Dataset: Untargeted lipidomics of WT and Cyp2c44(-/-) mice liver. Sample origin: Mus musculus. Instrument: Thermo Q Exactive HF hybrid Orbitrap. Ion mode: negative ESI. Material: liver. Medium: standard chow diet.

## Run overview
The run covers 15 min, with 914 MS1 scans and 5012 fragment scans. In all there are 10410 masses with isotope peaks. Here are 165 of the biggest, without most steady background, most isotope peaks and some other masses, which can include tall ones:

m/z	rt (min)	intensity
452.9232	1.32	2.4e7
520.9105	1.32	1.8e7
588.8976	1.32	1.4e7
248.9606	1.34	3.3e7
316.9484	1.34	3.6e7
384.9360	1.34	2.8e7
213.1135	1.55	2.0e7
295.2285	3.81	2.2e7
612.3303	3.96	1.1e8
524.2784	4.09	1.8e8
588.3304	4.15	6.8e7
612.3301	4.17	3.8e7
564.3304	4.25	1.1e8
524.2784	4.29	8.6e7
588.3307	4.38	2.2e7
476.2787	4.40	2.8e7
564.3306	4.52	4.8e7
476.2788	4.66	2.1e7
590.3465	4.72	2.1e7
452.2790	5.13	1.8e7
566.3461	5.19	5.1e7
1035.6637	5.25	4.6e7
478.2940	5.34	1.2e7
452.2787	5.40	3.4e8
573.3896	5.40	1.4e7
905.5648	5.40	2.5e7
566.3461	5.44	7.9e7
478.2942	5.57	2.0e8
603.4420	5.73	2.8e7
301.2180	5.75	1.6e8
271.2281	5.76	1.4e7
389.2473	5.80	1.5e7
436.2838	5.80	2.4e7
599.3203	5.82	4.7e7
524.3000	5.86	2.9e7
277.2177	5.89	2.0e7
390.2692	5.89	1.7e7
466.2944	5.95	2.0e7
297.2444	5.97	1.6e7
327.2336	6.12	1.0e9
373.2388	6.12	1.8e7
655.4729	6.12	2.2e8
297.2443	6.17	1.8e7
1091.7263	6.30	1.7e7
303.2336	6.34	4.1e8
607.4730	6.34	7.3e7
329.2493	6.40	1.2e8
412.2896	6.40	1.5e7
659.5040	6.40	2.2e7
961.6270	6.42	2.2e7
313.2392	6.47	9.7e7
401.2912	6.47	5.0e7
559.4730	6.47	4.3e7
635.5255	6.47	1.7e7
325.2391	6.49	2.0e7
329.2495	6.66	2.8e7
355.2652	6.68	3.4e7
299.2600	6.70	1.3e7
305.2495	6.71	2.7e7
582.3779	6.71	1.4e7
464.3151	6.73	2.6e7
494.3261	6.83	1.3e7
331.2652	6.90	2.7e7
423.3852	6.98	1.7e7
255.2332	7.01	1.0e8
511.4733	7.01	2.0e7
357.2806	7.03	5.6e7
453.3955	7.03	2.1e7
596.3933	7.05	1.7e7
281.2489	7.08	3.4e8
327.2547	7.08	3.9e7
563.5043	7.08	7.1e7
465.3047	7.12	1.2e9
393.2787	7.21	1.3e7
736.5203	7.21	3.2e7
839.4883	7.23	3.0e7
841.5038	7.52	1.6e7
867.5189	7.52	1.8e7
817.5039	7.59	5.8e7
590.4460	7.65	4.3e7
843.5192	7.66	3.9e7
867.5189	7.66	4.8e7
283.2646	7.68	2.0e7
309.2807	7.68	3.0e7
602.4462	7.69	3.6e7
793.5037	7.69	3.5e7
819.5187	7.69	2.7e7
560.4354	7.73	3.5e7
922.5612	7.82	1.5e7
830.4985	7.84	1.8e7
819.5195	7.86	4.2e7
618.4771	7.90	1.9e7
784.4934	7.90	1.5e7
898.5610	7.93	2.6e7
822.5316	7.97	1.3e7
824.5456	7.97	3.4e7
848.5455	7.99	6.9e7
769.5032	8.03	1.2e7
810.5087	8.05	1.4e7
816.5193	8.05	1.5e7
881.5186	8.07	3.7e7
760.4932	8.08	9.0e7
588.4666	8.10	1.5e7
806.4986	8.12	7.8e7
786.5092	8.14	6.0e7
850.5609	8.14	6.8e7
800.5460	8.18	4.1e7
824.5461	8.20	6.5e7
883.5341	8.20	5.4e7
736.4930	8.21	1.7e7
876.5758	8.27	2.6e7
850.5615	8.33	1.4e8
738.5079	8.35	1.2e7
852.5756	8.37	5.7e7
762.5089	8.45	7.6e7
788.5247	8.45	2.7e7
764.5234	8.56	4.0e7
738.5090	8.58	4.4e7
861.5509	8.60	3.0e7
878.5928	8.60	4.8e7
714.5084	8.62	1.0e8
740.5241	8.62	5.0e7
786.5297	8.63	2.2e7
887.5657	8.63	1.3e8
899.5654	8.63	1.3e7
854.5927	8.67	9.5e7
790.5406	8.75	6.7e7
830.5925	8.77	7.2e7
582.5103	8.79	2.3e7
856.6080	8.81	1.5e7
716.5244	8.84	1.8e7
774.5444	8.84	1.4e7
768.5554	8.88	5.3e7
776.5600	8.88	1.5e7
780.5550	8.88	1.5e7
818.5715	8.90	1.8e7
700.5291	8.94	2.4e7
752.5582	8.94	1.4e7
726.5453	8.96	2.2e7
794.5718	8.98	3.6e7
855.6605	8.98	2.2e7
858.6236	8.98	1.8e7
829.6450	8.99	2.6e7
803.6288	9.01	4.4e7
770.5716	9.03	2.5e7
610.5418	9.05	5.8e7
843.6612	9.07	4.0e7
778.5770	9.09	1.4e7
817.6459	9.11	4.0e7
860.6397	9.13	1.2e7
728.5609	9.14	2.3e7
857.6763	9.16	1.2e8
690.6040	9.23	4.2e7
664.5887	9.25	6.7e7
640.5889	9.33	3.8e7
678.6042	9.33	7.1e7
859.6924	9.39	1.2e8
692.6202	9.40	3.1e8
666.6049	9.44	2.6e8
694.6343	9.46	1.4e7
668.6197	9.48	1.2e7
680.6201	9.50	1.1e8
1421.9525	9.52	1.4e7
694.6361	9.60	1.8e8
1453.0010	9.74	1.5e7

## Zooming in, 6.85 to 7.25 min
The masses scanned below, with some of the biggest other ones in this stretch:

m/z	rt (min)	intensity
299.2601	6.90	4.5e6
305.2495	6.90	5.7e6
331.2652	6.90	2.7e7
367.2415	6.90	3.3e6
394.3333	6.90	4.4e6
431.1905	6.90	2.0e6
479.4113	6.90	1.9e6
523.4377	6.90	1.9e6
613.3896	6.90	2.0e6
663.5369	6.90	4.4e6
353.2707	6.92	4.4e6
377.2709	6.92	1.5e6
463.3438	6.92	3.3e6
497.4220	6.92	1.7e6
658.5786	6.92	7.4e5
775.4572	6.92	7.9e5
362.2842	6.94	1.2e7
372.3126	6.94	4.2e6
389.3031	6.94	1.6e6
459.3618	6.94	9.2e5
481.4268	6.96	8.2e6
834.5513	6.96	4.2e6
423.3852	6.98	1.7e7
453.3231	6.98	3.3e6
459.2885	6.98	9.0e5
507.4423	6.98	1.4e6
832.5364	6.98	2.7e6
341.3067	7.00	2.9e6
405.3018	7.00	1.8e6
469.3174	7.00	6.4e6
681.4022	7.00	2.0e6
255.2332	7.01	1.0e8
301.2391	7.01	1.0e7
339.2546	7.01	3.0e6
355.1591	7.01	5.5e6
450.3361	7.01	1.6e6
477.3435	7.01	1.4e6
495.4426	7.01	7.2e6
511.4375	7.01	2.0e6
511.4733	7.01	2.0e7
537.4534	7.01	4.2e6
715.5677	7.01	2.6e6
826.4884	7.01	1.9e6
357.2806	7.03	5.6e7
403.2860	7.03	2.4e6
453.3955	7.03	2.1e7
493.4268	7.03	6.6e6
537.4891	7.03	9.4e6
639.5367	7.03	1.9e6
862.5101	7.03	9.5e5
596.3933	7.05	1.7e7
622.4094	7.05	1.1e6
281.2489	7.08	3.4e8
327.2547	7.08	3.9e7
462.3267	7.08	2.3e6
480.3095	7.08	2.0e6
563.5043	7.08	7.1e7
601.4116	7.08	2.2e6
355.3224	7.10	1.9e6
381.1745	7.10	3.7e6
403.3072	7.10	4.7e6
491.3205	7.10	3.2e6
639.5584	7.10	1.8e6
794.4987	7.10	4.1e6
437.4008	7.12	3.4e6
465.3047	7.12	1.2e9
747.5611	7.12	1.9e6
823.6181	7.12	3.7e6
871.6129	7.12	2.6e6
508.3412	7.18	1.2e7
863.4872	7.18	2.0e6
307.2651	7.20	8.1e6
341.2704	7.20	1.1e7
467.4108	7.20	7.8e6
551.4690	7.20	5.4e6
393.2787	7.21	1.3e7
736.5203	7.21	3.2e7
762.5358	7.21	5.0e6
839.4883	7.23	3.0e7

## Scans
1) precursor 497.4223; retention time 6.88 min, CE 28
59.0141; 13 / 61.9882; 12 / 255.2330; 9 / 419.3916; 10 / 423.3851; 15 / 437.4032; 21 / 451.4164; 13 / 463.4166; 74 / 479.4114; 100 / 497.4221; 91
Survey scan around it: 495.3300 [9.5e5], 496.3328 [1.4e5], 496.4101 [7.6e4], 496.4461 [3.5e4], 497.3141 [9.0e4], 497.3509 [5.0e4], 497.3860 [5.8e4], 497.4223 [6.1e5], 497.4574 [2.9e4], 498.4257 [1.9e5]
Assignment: Composition C30H57O5-; not identified further.
Assigned peaks:
497.4221: C30H57O5- (precursor)
479.4114: C30H55O4- (loss of H2O)
451.4164: C29H55O3- (loss of CH2O2)
423.3851: C27H51O3- (loss of C3H6O2)
419.3916: C28H51O2- (loss of C2H6O3)
255.2330: C16H31O2-
59.0141: C2H3O2-

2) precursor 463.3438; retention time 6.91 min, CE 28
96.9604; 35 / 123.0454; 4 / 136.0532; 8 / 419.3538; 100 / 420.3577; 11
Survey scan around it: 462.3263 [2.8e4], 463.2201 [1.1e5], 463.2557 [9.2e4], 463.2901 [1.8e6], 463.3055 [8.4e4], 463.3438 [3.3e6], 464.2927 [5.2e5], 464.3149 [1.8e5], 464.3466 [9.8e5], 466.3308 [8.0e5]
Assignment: Composition C28H47O5-; not identified further. Class: Prenol lipids.
Assigned peaks:
419.3538: C27H47O3- (loss of CO2)

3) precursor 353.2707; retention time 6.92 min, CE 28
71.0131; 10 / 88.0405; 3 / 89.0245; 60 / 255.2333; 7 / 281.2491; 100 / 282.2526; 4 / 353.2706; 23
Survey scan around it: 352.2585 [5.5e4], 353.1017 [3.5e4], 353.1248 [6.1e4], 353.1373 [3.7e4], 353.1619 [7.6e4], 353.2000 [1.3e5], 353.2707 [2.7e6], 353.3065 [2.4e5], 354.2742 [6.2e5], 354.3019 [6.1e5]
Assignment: Composition C21H37O4-; not identified further. Class: Fatty Acyls.
Assigned peaks:
353.2706: C21H37O4- (precursor)
281.2491: C18H33O2- (loss of C3H4O2)
255.2333: C16H31O2- (loss of C5H6O2)
89.0245: C3H5O3-
71.0131: C3H3O2-

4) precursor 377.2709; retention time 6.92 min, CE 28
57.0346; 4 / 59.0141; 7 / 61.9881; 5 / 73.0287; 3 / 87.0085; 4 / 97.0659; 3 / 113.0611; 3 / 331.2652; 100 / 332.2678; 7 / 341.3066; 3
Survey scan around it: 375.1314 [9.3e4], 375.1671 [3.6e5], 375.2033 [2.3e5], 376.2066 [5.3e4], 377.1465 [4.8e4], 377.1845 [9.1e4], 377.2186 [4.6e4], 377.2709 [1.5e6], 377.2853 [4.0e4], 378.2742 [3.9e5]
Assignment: Best ion formula, uncertain: C23H37O4-.
Assigned peaks:
331.2652: C22H35O2- (loss of CH2O2)
59.0141: C2H3O2-
57.0346: C3H5O-

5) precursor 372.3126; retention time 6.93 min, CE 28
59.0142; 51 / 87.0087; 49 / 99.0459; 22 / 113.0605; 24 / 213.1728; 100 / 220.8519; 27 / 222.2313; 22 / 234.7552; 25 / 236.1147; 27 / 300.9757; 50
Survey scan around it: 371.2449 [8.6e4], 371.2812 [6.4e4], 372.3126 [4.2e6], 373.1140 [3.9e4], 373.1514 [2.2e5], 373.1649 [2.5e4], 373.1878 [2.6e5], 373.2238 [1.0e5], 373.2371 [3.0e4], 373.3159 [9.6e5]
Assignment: Composition C21H42NO4-; not identified further.
Assigned peaks:
113.0605: C6H9O2-
99.0459: C5H7O2-
87.0087: C3H3O3-
59.0142: C2H3O2-

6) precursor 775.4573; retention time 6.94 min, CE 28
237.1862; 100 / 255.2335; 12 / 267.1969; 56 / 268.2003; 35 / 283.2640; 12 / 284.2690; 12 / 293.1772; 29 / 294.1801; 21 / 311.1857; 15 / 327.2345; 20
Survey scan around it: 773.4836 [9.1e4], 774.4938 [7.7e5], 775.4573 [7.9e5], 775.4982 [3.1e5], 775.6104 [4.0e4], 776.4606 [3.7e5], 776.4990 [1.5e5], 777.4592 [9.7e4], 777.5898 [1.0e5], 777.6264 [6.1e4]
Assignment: Lipid: PG 15:2_22:6 (C43H69O10P, [M-H]-).
Assigned peaks:
327.2345: C22H31O2-
311.1857: C17H27O5-
293.1772: C17H25O4-
283.2640: C18H35O2-
267.1969: C16H27O3-
255.2335: C16H31O2-
237.1862: C15H25O2-

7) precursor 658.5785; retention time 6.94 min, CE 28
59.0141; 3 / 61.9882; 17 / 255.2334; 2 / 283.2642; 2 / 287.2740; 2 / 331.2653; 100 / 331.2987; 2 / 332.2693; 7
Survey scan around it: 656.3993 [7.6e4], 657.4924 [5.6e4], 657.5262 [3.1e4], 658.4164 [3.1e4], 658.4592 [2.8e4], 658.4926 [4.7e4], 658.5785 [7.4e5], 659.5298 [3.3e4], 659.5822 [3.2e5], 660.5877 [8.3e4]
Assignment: Level 4: C42H76NO4-.
Assigned peaks:
331.2653: C22H35O2-

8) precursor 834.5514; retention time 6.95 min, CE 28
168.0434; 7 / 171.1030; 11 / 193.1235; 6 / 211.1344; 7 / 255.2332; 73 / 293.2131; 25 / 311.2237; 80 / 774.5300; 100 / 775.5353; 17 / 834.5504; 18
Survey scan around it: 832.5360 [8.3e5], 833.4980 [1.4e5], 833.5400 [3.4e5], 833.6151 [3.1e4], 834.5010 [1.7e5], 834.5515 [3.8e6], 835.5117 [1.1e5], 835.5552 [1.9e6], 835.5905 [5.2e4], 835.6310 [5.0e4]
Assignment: Likely the lipid PC 34:2;O2 (C42H80NO10P, [M+HCOO]-).
Assigned peaks:
834.5504: C43H81NO12P- (precursor)
774.5300: C41H77NO10P- (loss of C2H4O2)
311.2237: C18H31O4-
293.2131: C18H29O3-
255.2332: C16H31O2-
211.1344: C12H19O3-
193.1235: C12H17O2-
171.1030: C9H15O3-
168.0434: C4H11NO4P-

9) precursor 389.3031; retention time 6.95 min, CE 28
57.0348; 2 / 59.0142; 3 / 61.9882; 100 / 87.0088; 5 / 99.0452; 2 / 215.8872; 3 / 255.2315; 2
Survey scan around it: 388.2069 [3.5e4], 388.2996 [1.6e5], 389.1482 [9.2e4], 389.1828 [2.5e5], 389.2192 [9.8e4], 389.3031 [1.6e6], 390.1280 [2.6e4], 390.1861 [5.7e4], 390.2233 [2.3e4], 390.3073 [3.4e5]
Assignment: Comes out with scan 5, and the two masses fit one molecule, C20H41NO2, as [M+HCOO]- there and [M+NO3]- here. Without that clue: Formula candidates: C20H41N2O5- 0.77. Low-mass fragments fit 87.0088 C3H3O3-.

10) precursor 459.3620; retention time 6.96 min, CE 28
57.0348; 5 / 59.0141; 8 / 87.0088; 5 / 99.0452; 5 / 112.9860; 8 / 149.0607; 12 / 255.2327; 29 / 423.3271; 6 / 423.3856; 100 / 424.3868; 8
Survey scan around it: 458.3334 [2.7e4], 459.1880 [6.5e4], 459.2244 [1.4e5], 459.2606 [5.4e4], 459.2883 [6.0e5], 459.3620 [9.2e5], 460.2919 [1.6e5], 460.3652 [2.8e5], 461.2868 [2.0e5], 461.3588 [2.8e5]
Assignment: Likely formula C27H52O3 ([M+Cl]-, ion C27H52ClO3-).
Assigned peaks:
423.3856: C27H51O3- (loss of HCl)
255.2327: C16H31O2-
99.0452: C5H7O2-
87.0088: C3H3O3-
59.0141: C2H3O2-
57.0348: C3H5O-
Candidates for C27H52O3 [M+Cl]-, with the chance of each:
CCCCCCCCCCCCCCCCCCCCCCC1C(=O)OC(C)C1O (in silico) 0.09
6-oxoheptacosanoic acid, CCCCCCCCCCCCCCCCCCCCCC(=O)CCCCC(=O)O 0.03
none of these 0.88

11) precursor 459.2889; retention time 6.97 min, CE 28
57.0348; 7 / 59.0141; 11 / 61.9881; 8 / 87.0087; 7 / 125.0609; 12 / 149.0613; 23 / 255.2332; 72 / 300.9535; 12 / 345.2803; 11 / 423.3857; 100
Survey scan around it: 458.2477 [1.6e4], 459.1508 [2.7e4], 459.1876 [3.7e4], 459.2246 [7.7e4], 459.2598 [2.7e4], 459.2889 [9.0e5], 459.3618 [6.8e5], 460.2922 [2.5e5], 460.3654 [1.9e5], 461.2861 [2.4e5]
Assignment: Best ion formula, uncertain: C25H44ClO5-. Another ion of the same compound would help confirm this.
Assigned peaks:
345.2803: C23H37O2-
255.2332: C16H31O2-
149.0613: C9H9O2-
125.0609: C7H9O2-
87.0087: C3H3O3-
59.0141: C2H3O2-
57.0348: C3H5O-

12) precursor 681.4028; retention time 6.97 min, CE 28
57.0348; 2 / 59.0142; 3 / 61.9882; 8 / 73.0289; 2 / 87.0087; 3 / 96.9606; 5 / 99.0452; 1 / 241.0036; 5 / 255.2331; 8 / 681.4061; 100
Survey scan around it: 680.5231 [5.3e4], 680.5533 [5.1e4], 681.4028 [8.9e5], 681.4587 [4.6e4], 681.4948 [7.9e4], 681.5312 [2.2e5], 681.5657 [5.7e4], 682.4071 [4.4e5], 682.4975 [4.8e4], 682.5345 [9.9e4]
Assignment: Low-mass fragments fit 99.0452 C5H7O2-, 87.0087 C3H3O3-, 73.0289 C3H5O2-, 59.0142 C2H3O2-, 57.0348 C3H5O-.

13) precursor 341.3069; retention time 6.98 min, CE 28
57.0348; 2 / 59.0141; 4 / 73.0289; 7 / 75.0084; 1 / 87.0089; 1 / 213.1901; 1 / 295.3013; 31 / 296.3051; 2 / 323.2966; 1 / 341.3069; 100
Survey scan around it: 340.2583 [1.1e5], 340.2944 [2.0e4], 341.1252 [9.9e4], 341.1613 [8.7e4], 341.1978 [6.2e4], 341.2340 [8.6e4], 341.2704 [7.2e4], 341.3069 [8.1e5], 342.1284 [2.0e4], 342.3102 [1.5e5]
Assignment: Composition C21H41O3-; not identified further. Class: Fatty Acyls.
Assigned peaks:
341.3069: C21H41O3- (precursor)
323.2966: C21H39O2- (loss of H2O)
295.3013: C20H39O- (loss of CH2O2)
87.0089: C3H3O3-
75.0084: C2H3O3-
73.0289: C3H5O2-
59.0141: C2H3O2-
57.0348: C3H5O-

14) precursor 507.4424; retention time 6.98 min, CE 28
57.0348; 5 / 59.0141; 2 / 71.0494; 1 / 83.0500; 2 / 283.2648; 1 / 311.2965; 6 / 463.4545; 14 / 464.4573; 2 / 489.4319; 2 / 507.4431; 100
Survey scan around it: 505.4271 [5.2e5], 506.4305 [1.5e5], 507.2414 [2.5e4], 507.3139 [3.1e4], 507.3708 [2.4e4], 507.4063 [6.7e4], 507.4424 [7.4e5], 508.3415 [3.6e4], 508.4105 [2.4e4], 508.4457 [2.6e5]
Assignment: Likely formula C32H60O4 ([M-H]-, ion C32H59O4-). Class: Fatty Acyls.
Assigned peaks:
507.4431: C32H59O4- (precursor)
489.4319: C32H57O3- (loss of H2O)
463.4545: C31H59O2- (loss of CO2)
311.2965: C20H39O2-
283.2648: C18H35O2-
83.0500: C5H7O-
71.0494: C4H7O-
59.0141: C2H3O2-
57.0348: C3H5O-

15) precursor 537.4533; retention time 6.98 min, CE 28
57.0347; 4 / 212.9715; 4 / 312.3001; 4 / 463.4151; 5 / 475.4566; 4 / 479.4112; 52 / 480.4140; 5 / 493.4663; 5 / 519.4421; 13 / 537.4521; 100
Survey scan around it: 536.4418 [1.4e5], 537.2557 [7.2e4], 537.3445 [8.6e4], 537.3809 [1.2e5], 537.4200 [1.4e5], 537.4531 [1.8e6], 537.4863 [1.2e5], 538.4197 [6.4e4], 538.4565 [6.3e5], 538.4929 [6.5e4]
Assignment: Composition C33H61O5-; not identified further.
Assigned peaks:
537.4521: C33H61O5- (precursor)
519.4421: C33H59O4- (loss of H2O)
479.4112: C30H55O4- (loss of C3H6O)
463.4151: C30H55O3- (loss of C3H6O2)
57.0347: C3H5O-

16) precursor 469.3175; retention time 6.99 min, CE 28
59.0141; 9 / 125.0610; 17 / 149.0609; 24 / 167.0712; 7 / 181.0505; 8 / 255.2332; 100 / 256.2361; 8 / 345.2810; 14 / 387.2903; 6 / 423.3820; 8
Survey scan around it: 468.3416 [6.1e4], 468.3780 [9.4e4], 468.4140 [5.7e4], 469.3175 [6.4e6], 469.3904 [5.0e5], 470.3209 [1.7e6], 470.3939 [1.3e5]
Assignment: Appears at about the same time as scan 11, and together they fit one molecule, C25H44O5, as [M+Cl]- there and [M+HCOO]- here. So this ion is probably C26H45O7-.
Assigned peaks:
387.2903: C25H39O3-
345.2810: C23H37O2-
255.2332: C16H31O2-
181.0505: C9H9O4-
167.0712: C9H11O3-
149.0609: C9H9O2-
125.0610: C7H9O2-
59.0141: C2H3O2-

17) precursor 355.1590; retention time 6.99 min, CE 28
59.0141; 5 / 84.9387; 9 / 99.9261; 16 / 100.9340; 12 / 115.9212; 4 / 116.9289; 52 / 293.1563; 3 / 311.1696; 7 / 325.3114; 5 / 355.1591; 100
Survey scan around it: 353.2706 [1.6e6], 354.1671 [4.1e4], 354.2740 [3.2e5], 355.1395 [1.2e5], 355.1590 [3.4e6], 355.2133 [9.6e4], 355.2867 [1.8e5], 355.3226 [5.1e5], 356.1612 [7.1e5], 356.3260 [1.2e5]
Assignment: Probably not a sample metabolite as such: iron adduct ion, FeC17H31O4-.

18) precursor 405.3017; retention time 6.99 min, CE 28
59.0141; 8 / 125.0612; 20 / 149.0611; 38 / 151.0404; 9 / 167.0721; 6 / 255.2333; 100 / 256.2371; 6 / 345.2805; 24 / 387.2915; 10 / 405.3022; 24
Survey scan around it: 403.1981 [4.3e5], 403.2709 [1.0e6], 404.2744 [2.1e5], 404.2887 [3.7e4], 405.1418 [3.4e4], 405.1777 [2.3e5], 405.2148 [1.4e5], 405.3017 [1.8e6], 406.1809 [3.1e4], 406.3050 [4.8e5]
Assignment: Comes out with scan 11, and the two masses fit one molecule, C25H44O5, as [M+Cl]- there and [M-H-H2O]- here. So this ion is probably C25H41O4-.
Assigned peaks:
405.3022: C25H41O4- (precursor)
387.2915: C25H39O3- (loss of H2O)
345.2805: C23H37O2- (loss of C2H4O2)
255.2333: C16H31O2-
167.0721: C9H11O3-
151.0404: C8H7O3-
149.0611: C9H9O2-
125.0612: C7H9O2-
59.0141: C2H3O2-

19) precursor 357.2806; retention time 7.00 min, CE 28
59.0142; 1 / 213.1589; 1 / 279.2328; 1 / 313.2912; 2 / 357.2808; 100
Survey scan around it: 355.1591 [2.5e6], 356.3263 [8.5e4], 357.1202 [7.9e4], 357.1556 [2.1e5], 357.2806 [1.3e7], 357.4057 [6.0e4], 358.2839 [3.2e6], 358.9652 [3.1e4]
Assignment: Tentatively the lipid FA 24:5 (C24H38O2, [M-H]-).
Assigned peaks:
357.2808: C24H37O2- (precursor)
313.2912: C23H37- (loss of CO2)
279.2328: C18H31O2- (loss of C6H6)
59.0142: C2H3O2-

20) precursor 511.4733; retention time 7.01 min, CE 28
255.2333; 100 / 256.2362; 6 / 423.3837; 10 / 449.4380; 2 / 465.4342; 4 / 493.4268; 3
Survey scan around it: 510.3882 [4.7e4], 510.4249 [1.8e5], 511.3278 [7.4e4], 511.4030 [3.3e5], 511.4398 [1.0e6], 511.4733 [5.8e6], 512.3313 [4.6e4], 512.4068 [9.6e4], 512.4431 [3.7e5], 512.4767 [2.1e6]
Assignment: Composition C32H63O4-; not identified further.
Assigned peaks:
423.3837: C27H51O3- (loss of C5H12O)
255.2333: C16H31O2-

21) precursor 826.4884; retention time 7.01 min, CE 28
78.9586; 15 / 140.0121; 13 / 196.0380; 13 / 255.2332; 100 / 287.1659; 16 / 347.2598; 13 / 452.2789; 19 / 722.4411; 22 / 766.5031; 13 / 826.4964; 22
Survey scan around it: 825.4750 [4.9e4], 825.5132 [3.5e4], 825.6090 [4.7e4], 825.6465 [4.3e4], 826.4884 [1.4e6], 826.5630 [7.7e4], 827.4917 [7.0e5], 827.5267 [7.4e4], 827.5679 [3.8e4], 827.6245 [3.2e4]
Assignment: Tentatively the lipid PE 38:6;O4 (C43H74NO12P, [M-H]-).
Assigned peaks:
826.4964: C43H73NO12P- (precursor)
722.4411: C39H65NO9P-
452.2789: C21H43NO7P-
347.2598: C22H35O3-
287.1659: C18H23O3-
255.2332: C16H31O2-
196.0380: C5H11NO5P-
140.0121: C2H7NO4P-
78.9586: O3P-

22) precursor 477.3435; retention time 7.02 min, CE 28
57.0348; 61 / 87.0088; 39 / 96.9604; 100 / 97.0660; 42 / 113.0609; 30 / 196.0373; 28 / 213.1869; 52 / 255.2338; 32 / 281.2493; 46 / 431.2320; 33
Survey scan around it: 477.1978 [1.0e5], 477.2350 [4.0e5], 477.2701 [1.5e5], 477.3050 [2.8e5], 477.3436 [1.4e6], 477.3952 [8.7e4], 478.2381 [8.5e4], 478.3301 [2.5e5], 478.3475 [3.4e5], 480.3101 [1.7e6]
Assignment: Low-mass fragments fit 113.0609 C6H9O2-, 97.0660 C6H9O-, 87.0088 C3H3O3-, 57.0348 C3H5O-.

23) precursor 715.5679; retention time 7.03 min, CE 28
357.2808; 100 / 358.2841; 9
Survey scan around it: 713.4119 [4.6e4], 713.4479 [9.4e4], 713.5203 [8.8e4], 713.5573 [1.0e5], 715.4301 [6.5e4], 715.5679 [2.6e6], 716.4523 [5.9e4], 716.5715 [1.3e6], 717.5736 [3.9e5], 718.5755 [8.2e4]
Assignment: Elutes with scan 19, and together they fit one molecule, C24H38O2, as [M-H]- there and [2M-H]- here. The ion is then C48H75O4-.
Assigned peaks:
357.2808: C24H37O2-

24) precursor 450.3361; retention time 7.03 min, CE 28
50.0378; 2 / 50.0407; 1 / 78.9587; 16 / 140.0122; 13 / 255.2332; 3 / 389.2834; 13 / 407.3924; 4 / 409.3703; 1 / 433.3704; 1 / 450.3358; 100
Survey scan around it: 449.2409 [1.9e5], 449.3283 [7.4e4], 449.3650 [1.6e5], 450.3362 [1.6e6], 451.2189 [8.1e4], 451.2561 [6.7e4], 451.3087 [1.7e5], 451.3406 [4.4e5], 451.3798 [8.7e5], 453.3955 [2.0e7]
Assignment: Likely formula C23H50NO5P ([M-H]-, ion C23H49NO5P-).
Assigned peaks:
450.3358: C23H49NO5P- (precursor)
389.2834: C21H42O4P- (loss of C2H7NO)
255.2332: C16H31O2-
140.0122: C2H7NO4P-
78.9587: O3P-
Candidates for C23H50NO5P [M-H]-, with the chance of each:
CCCCCCCCCCCCCCCCCCC(CO)COP(=O)(O)OCCN (in silico) 0.06
2-aminoethyl 3-octadecoxypropyl hydrogen phosphate, CCCCCCCCCCCCCCCCCCOCCCOP(=O)(O)OCCN 0.05
none of these 0.89

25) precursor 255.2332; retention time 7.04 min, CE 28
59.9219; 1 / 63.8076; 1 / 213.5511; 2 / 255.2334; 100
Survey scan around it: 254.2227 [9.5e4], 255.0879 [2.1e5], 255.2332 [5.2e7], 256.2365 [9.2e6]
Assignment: Composition C16H31O2-; not identified further. May be an in-source fragment.

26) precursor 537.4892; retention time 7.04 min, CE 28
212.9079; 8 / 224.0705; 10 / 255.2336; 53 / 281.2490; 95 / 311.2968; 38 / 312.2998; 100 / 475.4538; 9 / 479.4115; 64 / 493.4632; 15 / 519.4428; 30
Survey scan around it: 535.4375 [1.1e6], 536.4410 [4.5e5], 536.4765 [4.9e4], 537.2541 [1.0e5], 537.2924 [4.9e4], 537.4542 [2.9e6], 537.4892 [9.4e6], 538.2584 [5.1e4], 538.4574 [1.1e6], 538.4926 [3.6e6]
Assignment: Composition C34H65O4-; not identified further. Class: Fatty Acyls.
Assigned peaks:
493.4632: C32H61O3- (loss of C2H4O)
479.4115: C30H55O4- (loss of C4H10)
475.4538: C32H59O2- (loss of C2H6O2)
311.2968: C20H39O2-
281.2490: C18H33O2-
255.2336: C16H31O2-

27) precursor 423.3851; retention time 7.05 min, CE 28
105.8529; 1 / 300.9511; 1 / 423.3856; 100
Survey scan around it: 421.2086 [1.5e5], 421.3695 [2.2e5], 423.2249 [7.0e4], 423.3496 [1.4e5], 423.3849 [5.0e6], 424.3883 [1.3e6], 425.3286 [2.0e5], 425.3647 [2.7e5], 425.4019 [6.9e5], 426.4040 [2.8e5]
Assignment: Best ion formula, uncertain: C27H51O3-. This scan alone may not settle the call.

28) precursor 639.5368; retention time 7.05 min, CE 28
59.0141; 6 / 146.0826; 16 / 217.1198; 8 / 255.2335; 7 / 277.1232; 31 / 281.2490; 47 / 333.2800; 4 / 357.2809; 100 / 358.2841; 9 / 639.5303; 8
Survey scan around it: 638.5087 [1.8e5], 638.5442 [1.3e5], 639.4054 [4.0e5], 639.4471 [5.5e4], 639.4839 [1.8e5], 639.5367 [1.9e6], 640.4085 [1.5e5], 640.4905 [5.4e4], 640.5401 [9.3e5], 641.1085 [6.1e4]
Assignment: Composition C42H71O4-; not identified further. Class: Fatty Acyls.
Assigned peaks:
639.5303: C42H71O4- (precursor)
357.2809: C24H37O2-
281.2490: C18H33O2-
255.2335: C16H31O2-
59.0141: C2H3O2-

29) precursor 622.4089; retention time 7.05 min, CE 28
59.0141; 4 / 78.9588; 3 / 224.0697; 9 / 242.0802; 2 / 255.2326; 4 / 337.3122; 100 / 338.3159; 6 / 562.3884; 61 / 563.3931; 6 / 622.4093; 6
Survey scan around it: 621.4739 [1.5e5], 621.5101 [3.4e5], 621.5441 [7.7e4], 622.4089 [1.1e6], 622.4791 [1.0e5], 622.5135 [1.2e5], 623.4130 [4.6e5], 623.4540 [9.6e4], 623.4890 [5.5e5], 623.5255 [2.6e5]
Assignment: lysophosphatidylcholine; LPC 22:1; C30H60NO7P; [M+HCOO]-.
Assigned peaks:
622.4093: C31H61NO9P- (precursor)
562.3884: C29H57NO7P- (loss of C2H4O2)
337.3122: C22H41O2-
224.0697: C7H15NO5P-
59.0141: C2H3O2-

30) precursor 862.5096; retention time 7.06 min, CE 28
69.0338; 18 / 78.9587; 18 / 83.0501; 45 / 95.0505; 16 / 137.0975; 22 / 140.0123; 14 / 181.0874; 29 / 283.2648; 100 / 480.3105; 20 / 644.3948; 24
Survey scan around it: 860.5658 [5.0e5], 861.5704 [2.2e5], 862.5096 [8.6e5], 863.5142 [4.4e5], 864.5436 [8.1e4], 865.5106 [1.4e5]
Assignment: Best ion formula, uncertain: C43H77NO14P-. Another ion of the same compound would help confirm this.
Assigned peaks:
644.3948: C33H59NO9P-
480.3105: C23H47NO7P-
283.2648: C18H35O2-
181.0874: C10H13O3-
140.0123: C2H7NO4P-
137.0975: C9H13O-
95.0505: C6H7O-
83.0501: C5H7O-
78.9587: O3P-
69.0338: C4H5O-

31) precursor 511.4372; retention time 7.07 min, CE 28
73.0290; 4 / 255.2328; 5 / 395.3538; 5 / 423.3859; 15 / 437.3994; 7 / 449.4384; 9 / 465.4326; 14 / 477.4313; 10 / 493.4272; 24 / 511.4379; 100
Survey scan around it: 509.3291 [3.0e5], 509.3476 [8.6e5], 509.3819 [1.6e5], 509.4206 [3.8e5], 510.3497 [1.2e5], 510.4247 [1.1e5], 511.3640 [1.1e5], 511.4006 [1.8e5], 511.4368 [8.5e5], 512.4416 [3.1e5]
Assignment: Composition C31H59O5-; not identified further.
Assigned peaks:
511.4379: C31H59O5- (precursor)
493.4272: C31H57O4- (loss of H2O)
465.4326: C30H57O3- (loss of CH2O2)
449.4384: C30H57O2- (loss of CH2O3)
437.3994: C28H53O3- (loss of C3H6O2)
423.3859: C27H51O3- (loss of C4H8O2)
395.3538: C25H47O3-
255.2328: C16H31O2-
73.0290: C3H5O2-

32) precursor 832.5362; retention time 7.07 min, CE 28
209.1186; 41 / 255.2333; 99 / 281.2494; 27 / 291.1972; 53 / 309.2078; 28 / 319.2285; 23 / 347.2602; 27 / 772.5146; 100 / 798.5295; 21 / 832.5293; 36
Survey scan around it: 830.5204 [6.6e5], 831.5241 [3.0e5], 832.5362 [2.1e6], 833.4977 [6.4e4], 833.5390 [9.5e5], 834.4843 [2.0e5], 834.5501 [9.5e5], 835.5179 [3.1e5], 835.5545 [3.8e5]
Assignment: Best ion formula, uncertain: C43H79NO12P-.
Assigned peaks:
832.5293: C43H79NO12P- (precursor)
772.5146: C41H75NO10P- (loss of C2H4O2)
347.2602: C22H35O3-
319.2285: C20H31O3-
309.2078: C18H29O4-
291.1972: C18H27O3-
281.2494: C18H33O2-
255.2333: C16H31O2-
209.1186: C12H17O3-

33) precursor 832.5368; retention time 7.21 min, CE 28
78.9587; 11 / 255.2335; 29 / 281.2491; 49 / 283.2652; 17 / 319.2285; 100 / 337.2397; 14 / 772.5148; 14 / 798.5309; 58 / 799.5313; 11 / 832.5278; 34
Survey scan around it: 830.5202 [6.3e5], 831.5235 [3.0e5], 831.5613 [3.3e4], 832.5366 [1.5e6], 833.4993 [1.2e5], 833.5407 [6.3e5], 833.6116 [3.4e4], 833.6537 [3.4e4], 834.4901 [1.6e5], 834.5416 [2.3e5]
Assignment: Neutral losses: C2H4O2 to 772.5148.

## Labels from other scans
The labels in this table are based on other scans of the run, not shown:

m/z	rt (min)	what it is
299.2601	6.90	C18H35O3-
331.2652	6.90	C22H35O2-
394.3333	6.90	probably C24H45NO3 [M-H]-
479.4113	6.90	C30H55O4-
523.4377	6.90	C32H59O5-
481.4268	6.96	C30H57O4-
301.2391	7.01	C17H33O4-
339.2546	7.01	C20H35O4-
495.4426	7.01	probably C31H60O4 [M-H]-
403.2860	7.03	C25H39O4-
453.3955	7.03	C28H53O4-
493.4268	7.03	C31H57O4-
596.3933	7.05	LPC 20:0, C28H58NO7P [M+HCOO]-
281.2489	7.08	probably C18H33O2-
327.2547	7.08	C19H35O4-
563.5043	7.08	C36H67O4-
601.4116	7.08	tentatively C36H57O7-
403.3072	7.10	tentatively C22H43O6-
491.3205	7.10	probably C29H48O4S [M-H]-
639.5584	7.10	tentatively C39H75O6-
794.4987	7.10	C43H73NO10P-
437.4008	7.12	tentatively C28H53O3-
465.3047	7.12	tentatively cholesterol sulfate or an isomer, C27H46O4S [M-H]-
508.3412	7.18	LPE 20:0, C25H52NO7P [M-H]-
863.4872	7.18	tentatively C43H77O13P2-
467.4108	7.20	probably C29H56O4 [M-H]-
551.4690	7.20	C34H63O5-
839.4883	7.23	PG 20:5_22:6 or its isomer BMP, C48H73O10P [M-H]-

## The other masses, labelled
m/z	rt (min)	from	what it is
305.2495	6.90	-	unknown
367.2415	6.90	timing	probably [M+Cl]- of the molecule that gives 331.2652 (C22H36O2)
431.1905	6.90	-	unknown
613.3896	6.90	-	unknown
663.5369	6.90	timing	probably [2M-H]- of the molecule that gives 331.2652 (C22H36O2)
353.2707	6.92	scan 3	C21H37O4-
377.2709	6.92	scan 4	tentatively C23H37O4-
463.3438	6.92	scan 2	C28H47O5-
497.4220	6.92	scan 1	C30H57O5-
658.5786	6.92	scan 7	C42H76NO4-
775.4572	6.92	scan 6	PG 15:2_22:6 or its isomer BMP, C43H69O10P [M-H]-
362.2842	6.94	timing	probably [M+Cl]- of the molecule that gives 372.3126 (C20H41NO2)
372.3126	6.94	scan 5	C21H42NO4-, which with 362.2842 and 389.3031 fits [M+HCOO]- of C20H41NO2
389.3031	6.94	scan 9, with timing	probably [M+NO3]- of the molecule that gives 372.3126 (C20H41NO2)
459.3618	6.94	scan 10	probably C27H52O3 [M+Cl]-
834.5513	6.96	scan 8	likely PC 34:2;O2, C42H80NO10P [M+HCOO]-
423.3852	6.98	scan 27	tentatively C27H51O3-
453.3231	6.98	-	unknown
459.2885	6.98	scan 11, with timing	probably [M+Cl]- of the molecule that gives 469.3174 (C25H44O5)
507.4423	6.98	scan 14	probably C32H60O4 [M-H]-
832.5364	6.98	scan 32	tentatively C43H79NO12P-
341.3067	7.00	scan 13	C21H41O3-
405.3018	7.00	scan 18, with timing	probably [M-H-H2O]- of the molecule that gives 469.3174 (C25H44O5)
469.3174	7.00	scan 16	C26H45O7-, which with 459.2885 and 405.3018 fits [M+HCOO]- of C25H44O5
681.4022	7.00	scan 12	unknown
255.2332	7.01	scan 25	probably C16H31O2-
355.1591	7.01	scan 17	probably an iron adduct ion
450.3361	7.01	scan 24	probably C23H50NO5P [M-H]-
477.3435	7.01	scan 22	unknown
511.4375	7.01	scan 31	C31H59O5-
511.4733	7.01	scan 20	C32H63O4-
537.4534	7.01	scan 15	C33H61O5-
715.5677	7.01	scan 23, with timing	probably [2M-H]- of the molecule that gives 357.2806 (tentatively FA 24:5)
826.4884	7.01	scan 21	tentatively PE 38:6;O4, C43H74NO12P [M-H]-
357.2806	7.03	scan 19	tentatively FA 24:5, C24H38O2 [M-H]-
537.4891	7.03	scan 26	C34H65O4-
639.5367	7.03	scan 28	C42H71O4-
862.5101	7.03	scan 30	tentatively C43H77NO14P-
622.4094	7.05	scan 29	LPC 22:1, C30H60NO7P [M+HCOO]-
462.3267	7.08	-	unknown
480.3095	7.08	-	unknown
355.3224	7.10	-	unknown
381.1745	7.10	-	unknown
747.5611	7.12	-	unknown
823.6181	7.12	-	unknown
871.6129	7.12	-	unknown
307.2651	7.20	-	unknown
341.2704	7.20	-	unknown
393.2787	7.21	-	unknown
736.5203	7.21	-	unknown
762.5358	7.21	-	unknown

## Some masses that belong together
- At 6.90 min, 3 masses probably come from one molecule, C22H36O2: 331.2652 [M-H]-, 367.2415 [M+Cl]- and 663.5369 [2M-H]-.
- At 6.94 min, 3 masses probably come from one molecule, C20H41NO2: 372.3126 [M+HCOO]-, 362.2842 [M+Cl]- and 389.3031 [M+NO3]-.
- At 7.00 min, 3 masses probably come from one molecule, C25H44O5: 469.3174 [M+HCOO]-, 459.2885 [M+Cl]- and 405.3018 [M-H-H2O]-.
- At 7.03 min, 2 masses probably come from one molecule, tentatively FA 24:5 (C24H38O2): 357.2806 [M-H]- and 715.5677 [2M-H]-.